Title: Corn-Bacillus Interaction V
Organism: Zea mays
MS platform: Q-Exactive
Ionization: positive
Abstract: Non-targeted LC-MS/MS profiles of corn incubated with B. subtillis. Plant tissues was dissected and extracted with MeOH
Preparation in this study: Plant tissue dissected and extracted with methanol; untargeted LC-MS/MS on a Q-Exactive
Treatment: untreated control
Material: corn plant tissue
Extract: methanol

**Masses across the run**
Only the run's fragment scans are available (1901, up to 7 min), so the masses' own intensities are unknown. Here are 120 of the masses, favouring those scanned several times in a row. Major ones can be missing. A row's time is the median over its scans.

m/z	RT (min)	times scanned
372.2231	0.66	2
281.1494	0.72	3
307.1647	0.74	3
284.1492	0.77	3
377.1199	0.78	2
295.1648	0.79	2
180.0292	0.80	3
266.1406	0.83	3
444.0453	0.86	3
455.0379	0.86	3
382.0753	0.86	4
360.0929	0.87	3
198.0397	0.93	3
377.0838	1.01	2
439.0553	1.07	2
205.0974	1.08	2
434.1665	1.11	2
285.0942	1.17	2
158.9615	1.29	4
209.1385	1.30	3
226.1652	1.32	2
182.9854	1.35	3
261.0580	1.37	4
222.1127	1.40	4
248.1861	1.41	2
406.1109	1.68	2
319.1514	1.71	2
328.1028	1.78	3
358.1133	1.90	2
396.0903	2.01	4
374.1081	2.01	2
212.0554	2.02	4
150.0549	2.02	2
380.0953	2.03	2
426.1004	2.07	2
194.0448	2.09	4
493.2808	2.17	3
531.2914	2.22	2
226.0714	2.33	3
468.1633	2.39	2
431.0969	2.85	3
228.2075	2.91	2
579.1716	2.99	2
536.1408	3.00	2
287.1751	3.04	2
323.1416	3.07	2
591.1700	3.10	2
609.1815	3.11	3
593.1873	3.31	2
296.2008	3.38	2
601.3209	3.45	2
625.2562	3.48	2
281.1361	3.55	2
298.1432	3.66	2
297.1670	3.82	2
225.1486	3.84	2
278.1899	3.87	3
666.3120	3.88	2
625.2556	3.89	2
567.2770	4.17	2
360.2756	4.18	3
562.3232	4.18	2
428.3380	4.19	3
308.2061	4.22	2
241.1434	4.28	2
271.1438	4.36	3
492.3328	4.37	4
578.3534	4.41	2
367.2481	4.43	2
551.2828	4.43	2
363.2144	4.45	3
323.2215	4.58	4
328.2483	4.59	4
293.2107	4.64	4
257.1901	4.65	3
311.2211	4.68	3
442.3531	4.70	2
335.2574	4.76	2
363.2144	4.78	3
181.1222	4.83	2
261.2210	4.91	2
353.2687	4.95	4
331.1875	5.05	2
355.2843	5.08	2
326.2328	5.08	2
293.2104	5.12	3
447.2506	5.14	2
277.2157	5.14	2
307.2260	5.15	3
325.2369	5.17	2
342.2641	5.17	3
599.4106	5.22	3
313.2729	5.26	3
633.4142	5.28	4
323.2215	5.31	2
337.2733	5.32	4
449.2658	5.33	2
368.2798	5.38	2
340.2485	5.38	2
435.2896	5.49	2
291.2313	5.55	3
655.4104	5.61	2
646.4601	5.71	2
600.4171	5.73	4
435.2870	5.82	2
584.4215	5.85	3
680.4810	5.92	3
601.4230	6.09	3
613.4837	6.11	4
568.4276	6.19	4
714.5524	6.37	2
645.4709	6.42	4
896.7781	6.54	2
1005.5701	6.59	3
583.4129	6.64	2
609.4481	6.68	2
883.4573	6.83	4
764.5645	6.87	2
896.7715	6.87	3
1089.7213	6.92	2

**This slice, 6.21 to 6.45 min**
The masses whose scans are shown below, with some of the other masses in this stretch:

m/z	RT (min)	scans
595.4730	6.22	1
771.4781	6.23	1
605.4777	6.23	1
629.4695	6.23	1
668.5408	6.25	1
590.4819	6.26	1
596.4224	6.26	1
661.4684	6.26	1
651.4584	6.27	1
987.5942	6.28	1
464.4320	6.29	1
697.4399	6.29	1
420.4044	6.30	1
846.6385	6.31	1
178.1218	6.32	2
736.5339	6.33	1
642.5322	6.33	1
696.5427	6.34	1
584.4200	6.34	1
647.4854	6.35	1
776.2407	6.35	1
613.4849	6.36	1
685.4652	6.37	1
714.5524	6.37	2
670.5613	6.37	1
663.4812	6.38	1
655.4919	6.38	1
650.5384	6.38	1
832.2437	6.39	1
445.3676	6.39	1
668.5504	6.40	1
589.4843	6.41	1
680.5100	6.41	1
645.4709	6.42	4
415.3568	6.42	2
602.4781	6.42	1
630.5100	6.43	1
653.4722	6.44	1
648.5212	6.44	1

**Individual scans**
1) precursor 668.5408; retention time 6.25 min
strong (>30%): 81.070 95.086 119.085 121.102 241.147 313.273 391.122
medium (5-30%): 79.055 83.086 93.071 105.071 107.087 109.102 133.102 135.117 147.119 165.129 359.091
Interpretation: By mass alone: 135.117 C10H15+, 133.102 C10H13+, 119.085 C9H11+, 107.087 C8H11+, 105.071 C8H9+, 95.086 C7H11+, 83.086 C6H11+, 81.070 C6H9+, 79.055 C6H7+. No confident formula. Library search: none.

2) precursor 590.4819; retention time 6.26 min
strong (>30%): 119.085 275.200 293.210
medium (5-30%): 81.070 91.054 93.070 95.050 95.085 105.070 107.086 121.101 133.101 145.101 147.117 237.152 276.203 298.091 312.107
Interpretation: Ion formula probably C36H64NO5+. This scan alone may not settle the call.
Peaks:
- 81.070 C6H9+
- 91.054 C7H7+
- 93.070 C7H9+
- 95.050 C6H7O+
- 95.085 C7H11+
- 105.070 C8H9+
- 107.086 C8H11+
- 119.085 C9H11+
- 133.101 C10H13+
- 145.101 C11H13+
- 147.117 C11H15+
- 237.152 C17H19N+•
- 275.200 C18H27O2+
- 293.210 C18H29O3+

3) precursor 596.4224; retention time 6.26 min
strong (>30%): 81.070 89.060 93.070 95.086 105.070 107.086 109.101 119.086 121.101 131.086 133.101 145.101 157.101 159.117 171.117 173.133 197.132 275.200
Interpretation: By mass alone: 173.133 C13H17+, 171.117 C13H15+, 159.117 C12H15+, 157.101 C12H13+, 145.101 C11H13+, 133.101 C10H13+, 131.086 C10H11+, 119.086 C9H11+, 109.101 C8H13+, 107.086 C8H11+, 105.070 C8H9+, 95.086 C7H11+, 93.070 C7H9+, 89.060 C4H9O2+, 81.070 C6H9+. No confident formula. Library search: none.

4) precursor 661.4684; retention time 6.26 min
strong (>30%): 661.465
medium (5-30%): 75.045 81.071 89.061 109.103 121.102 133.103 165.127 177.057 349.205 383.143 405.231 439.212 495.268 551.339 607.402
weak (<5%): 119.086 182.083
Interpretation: Ion formula probably C37H66NaO8+. This scan alone may not settle the call.

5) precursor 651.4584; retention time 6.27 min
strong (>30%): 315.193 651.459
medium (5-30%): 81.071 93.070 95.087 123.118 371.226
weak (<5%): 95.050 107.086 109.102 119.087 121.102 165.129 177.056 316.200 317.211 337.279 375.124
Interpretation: By mass alone: 123.118 C9H15+, 109.102 C8H13+, 107.086 C8H11+, 95.087 C7H11+, 95.050 C6H7O+, 93.070 C7H9+, 81.071 C6H9+. No confident formula. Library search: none.

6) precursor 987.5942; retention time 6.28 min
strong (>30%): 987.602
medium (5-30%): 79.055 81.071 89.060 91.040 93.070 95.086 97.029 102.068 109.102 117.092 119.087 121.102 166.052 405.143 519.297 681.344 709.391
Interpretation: By mass alone: 119.087 C9H11+, 109.102 C8H13+, 97.029 C5H5O2+, 95.086 C7H11+, 93.070 C7H9+, 91.040 C3H7O3+, 89.060 C4H9O2+, 81.071 C6H9+, 79.055 C6H7+. No confident formula. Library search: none.

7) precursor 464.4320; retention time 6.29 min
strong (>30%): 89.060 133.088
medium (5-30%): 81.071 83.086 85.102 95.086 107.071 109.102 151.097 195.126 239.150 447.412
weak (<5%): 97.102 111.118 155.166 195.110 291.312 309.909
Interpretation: [M+NH4]+ of C26H54O5; a weak lead is 2-[2-[2-(2-octadecoxyethoxy)ethoxy]ethoxy]ethanol, CCCCCCCCCCCCCCCCCCOCCOCCOCCOCCO or something close to it.
Peaks:
- 81.071 C6H9+
- 83.086 C6H11+
- 85.102 C6H13+
- 95.086 C7H11+
- 97.102 C7H13+
- 107.071 C4H11O3+
- 109.102 C8H13+
- 151.097 C6H15O4+

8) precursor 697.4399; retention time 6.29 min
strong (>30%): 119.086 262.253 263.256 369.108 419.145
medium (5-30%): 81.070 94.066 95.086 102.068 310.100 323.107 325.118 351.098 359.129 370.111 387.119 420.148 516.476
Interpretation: By mass alone: 119.086 C9H11+, 95.086 C7H11+, 94.066 C6H8N+, 81.070 C6H9+. No confident formula. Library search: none.

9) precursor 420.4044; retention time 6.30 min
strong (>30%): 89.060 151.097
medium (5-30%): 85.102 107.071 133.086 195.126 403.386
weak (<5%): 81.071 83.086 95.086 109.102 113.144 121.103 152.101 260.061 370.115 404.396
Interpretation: [M+NH4]+ of C24H50O4; a weak lead is 2-[2-(2-octadecoxyethoxy)ethoxy]ethanol, CCCCCCCCCCCCCCCCCCOCCOCCOCCO or something close to it. Likely class: Organooxygen compounds.
Peaks:
- 85.102 C6H13+
- 95.086 C7H11+
- 107.071 C4H11O3+
- 109.102 C8H13+
- 151.097 C6H15O4+

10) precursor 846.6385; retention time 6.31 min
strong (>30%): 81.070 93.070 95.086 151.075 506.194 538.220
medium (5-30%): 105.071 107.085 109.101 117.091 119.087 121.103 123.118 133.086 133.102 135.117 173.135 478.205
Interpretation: By mass alone: 135.117 C10H15+, 133.086 C6H13O3+, 109.101 C8H13+, 107.085 C8H11+, 95.086 C7H11+, 93.070 C7H9+, 81.070 C6H9+. No confident formula. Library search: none.

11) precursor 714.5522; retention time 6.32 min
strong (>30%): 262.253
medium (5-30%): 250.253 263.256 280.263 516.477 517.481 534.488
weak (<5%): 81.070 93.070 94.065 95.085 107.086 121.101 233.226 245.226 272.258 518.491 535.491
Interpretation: A weak lead: HexCer 34:2;O3, C40H75NO9, [M+H]+.
Peaks:
- 94.065 C6H8N+
- 245.226 C18H29+
- 250.253 C17H32N+
- 262.253 C18H32N+
- 272.258 C16H34NO2+
- 280.263 C18H34NO+
- 516.477 C34H62NO2+
- 534.488 C34H64NO3+

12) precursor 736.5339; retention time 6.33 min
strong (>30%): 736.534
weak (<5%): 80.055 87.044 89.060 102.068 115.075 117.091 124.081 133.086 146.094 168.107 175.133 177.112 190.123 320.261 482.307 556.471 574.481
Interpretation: Elutes with scan 11, and together they fit one molecule, C40H75NO9, as [M+H]+ there and [M+Na]+ here. A weak lead: HexCer 34:2;O3, C40H75NO9, [M+Na]+.
Peaks:
- 87.044 C4H7O2+
- 115.075 C6H11O2+
- 117.091 C6H13O2+
- 146.094 C8H13NNa+
- 175.133 C9H19O3+
- 190.123 C12H16NO+
- 482.307 C24H45NNaO7+
- 556.471 C34H63NNaO3+
- 574.481 C34H65NNaO4+
- 736.534 C40H75NNaO9+ precursor

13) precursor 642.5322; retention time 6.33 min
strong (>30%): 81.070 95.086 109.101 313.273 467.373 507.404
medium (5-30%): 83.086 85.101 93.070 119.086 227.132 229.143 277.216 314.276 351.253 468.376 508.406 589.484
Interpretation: Ion formula probably C37H72NO7+.
Peaks:
- 81.070 C6H9+
- 83.086 C6H11+
- 85.101 C6H13+
- 93.070 C7H9+
- 95.086 C7H11+
- 109.101 C8H13+
- 119.086 C9H11+
- 227.132 C15H17NO+•
- 229.143 C12H21O4+
- 277.216 C18H29O2+
- 313.273 C19H37O3+
- 351.253 C21H35O4+
- 467.373 C28H51O5+
- 589.484 C37H65O5+ (2 H2O + NH3 lost)

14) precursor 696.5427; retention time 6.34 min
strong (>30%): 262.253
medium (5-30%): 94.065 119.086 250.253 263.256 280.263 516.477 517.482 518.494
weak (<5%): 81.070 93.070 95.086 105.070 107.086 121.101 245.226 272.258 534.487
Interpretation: A weak lead: HexCer 34:3;O2, C40H73NO8, [M+H]+.
Peaks:
- 81.070 C6H9+
- 93.070 C7H9+
- 94.065 C6H8N+
- 95.086 C7H11+
- 107.086 C8H11+
- 119.086 C9H11+
- 250.253 C17H32N+
- 262.253 C18H32N+
- 280.263 C18H34NO+
- 516.477 C34H62NO2+
- 518.494 C34H64NO2+

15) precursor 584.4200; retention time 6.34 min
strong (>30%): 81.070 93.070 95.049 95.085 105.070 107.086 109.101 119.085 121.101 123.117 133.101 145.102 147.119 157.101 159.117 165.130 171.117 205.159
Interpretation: By mass alone: 171.117 C13H15+, 159.117 C12H15+, 157.101 C12H13+, 145.102 C11H13+, 133.101 C10H13+, 123.117 C9H15+, 119.085 C9H11+, 109.101 C8H13+, 107.086 C8H11+, 105.070 C8H9+, 95.085 C7H11+, 93.070 C7H9+, 81.070 C6H9+. No confident formula. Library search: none.

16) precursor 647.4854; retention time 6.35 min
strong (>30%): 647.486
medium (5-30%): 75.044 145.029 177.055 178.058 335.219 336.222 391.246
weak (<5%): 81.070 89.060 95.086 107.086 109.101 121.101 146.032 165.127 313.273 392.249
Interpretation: Ion C37H68NaO7+, likely [M+Na]+ of C37H68O7; structure open.
Peaks:
- 75.044 C3H7O2+
- 81.070 C6H9+
- 95.086 C7H11+
- 107.086 C8H11+
- 109.101 C8H13+
- 145.029 C9H5O2+
- 165.127 C11H17O+
- 177.055 C10H9O3+
- 313.273 C19H37O3+
- 335.219 C18H32NaO4+
- 391.246 C21H36NaO5+
- 647.486 C37H68NaO7+ precursor

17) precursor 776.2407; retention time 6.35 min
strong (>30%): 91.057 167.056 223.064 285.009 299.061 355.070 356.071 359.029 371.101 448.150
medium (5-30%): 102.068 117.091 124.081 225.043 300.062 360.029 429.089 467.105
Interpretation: Likely siloxane background ion.

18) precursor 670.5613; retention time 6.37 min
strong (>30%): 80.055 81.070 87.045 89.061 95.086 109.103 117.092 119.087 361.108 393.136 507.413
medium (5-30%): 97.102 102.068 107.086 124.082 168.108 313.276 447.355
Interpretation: Ion formula probably C39H76NO7+.
Peaks:
- 81.070 C6H9+
- 87.045 C4H7O2+
- 95.086 C7H11+
- 97.102 C7H13+
- 107.086 C8H11+
- 313.276 C22H35N+•

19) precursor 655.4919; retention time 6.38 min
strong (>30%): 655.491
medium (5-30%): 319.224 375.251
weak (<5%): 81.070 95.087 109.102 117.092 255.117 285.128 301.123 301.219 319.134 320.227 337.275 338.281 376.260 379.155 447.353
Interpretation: Ion formula probably C39H68NaO6+.
Peaks:
- 81.070 C6H9+
- 95.087 C7H11+
- 117.092 C6H13O2+
- 319.224 C18H32NaO3+
- 337.275 C21H37O3+
- 655.491 C39H68NaO6+ precursor

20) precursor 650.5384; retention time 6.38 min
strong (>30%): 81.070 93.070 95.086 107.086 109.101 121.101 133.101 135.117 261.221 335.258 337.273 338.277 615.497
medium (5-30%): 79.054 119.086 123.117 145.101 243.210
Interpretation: Ion formula probably C39H72NO6+.
Peaks:
- 79.054 C6H7+
- 81.070 C6H9+
- 93.070 C7H9+
- 95.086 C7H11+
- 107.086 C8H11+
- 109.101 C8H13+
- 119.086 C9H11+
- 123.117 C9H15+
- 133.101 C10H13+
- 135.117 C10H15+
- 145.101 C11H13+
- 243.210 C18H27+
- 261.221 C18H29O+
- 335.258 C21H35O3+
- 337.273 C21H37O3+
- 615.497 C39H67O5+ (H2O + NH3 lost)

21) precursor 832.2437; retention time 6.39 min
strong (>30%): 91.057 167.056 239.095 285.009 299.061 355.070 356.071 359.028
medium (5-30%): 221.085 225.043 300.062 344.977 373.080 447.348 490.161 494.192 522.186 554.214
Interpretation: Likely siloxane background ion.

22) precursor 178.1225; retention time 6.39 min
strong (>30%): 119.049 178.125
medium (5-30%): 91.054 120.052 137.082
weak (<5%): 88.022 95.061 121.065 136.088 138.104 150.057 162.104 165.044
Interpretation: Mass differences fit C3H9N to 119.049. Ranked ion formulas (unconfirmed): C11H16NO+ 0.52. If right, neutral C11H15NO, [M+H]+. Under C11H16NO+: peaks explained: 119.049 C8H7O+, 91.054 C7H7+. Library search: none.

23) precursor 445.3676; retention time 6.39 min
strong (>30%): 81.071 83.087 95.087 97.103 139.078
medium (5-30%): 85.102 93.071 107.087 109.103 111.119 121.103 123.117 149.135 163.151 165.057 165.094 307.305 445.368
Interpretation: Ion formula probably C29H49O3+. This ion alone may not settle the call. Much of the strong signal is not assigned to this ion.

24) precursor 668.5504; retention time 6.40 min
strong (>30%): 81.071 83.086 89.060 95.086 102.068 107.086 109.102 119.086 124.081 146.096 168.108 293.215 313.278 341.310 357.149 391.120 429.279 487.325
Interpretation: Ion formula probably C39H74NO7+. This scan alone may not settle the call.
Peaks:
- 81.071 C6H9+
- 83.086 C6H11+
- 95.086 C7H11+
- 107.086 C8H11+
- 109.102 C8H13+
- 119.086 C9H11+
- 293.215 C21H27N+•
- 313.278 C22H35N+•

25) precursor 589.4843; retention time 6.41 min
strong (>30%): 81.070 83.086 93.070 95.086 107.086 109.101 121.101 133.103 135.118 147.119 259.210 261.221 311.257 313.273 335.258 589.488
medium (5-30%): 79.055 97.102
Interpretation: By mass alone: 109.101 C8H13+, 107.086 C8H11+, 97.102 C7H13+, 95.086 C7H11+, 93.070 C7H9+, 83.086 C6H11+, 81.070 C6H9+, 79.055 C6H7+. No confident formula. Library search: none.

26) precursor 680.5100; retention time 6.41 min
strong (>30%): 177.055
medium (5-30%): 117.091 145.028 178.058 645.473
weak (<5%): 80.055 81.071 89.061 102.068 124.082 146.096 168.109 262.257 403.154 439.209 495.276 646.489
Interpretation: Ion formula probably C39H70NO8+.
Candidates for C39H66O8 [M+NH4]+, with the chance of each:
- COc1cc(C=CC(=O)OCCCCCCCCCCCCCCCCCCCCCCCCCC(=O)OCC(O)CO)ccc1O: 0.38
- COc1cc(C=CC(=O)OCC(O)COC(=O)CCCCCCCCCCCCCCCCCCCCCCCCCO)ccc1O (in silico): 0.04
- other: 0.58
Peaks:
- 117.091 C6H13O2+
- 145.028 C9H5O2+
- 177.055 C10H9O3+
- 645.473 C39H65O7+ (H2O + NH3 lost)

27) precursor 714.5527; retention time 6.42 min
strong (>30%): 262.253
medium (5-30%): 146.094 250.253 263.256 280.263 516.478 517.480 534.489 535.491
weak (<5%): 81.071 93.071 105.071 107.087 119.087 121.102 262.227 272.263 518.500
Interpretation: A weak lead: HexCer 34:2;O3, C40H75NO9, [M+H]+.
Peaks:
- 81.071 C6H9+
- 93.071 C7H9+
- 250.253 C17H32N+
- 262.253 C18H32N+
- 280.263 C18H34NO+
- 516.478 C34H62NO2+
- 534.489 C34H64NO3+

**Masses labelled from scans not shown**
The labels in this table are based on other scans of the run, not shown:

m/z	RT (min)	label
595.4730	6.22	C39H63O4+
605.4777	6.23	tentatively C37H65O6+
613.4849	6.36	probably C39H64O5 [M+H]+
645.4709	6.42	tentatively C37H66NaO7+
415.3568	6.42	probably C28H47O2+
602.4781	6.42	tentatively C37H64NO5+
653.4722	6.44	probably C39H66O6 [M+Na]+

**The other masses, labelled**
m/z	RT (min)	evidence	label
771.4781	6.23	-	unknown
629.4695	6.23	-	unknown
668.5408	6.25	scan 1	unknown
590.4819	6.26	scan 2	tentatively C36H64NO5+
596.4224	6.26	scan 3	unknown
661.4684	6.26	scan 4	tentatively C37H66NaO8+
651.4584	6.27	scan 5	unknown
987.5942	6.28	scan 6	unknown
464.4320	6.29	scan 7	tentatively 2-[2-[2-(2-octadecoxyethoxy)ethoxy]ethoxy]ethanol or an isomer, C26H54O5 [M+NH4]+, usually a lab contaminant
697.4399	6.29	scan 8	unknown
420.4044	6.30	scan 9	tentatively 2-[2-(2-octadecoxyethoxy)ethoxy]ethanol or an isomer, C24H50O4 [M+NH4]+, usually a lab contaminant
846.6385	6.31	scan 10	unknown
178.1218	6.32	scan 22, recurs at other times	unknown (perhaps background, or a peak's tail)
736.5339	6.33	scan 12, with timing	probably [M+Na]+ of the molecule that gives 714.5524 (tentatively HexCer 34:2;O3)
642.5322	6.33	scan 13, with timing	probably [M+NH4]+ of the molecule that gives 647.4854 (C37H68O7)
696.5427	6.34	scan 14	tentatively HexCer 34:3;O2, C40H73NO8 [M+H]+
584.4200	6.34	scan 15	unknown
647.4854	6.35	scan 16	probably C37H68O7 [M+Na]+
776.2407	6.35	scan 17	probably a siloxane background ion
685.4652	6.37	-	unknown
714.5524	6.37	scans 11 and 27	tentatively HexCer 34:2;O3, C40H75NO9 [M+H]+
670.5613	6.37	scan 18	tentatively C39H76NO7+
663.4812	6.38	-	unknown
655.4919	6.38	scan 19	tentatively C39H68NaO6+
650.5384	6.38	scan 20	tentatively C39H72NO6+
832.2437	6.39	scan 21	probably a siloxane background ion
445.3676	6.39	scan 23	tentatively C29H49O3+ (the spectrum may be mixed)
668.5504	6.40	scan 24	tentatively C39H74NO7+
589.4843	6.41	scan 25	unknown
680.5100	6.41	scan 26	tentatively C39H70NO8+
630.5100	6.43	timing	probably [M+NH4]+ of the molecule that gives 613.4849 (C39H64O5)
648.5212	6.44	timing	probably [M+NH4]+ of the molecule that gives 653.4722 (C39H66O6)

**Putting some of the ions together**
- At 6.35 min, 2 masses probably come from one molecule, C37H68O7: 647.4854 [M+Na]+ and 642.5322 [M+NH4]+.
- At 6.36 min, 2 masses probably come from one molecule, C39H64O5: 613.4849 [M+H]+ and 630.5100 [M+NH4]+.
- At 6.37 min, 2 masses probably come from one molecule, tentatively HexCer 34:2;O3 (C40H75NO9): 714.5524 [M+H]+ and 736.5339 [M+Na]+.
- At 6.44 min, 2 masses probably come from one molecule, C39H66O6: 653.4722 [M+Na]+ and 648.5212 [M+NH4]+.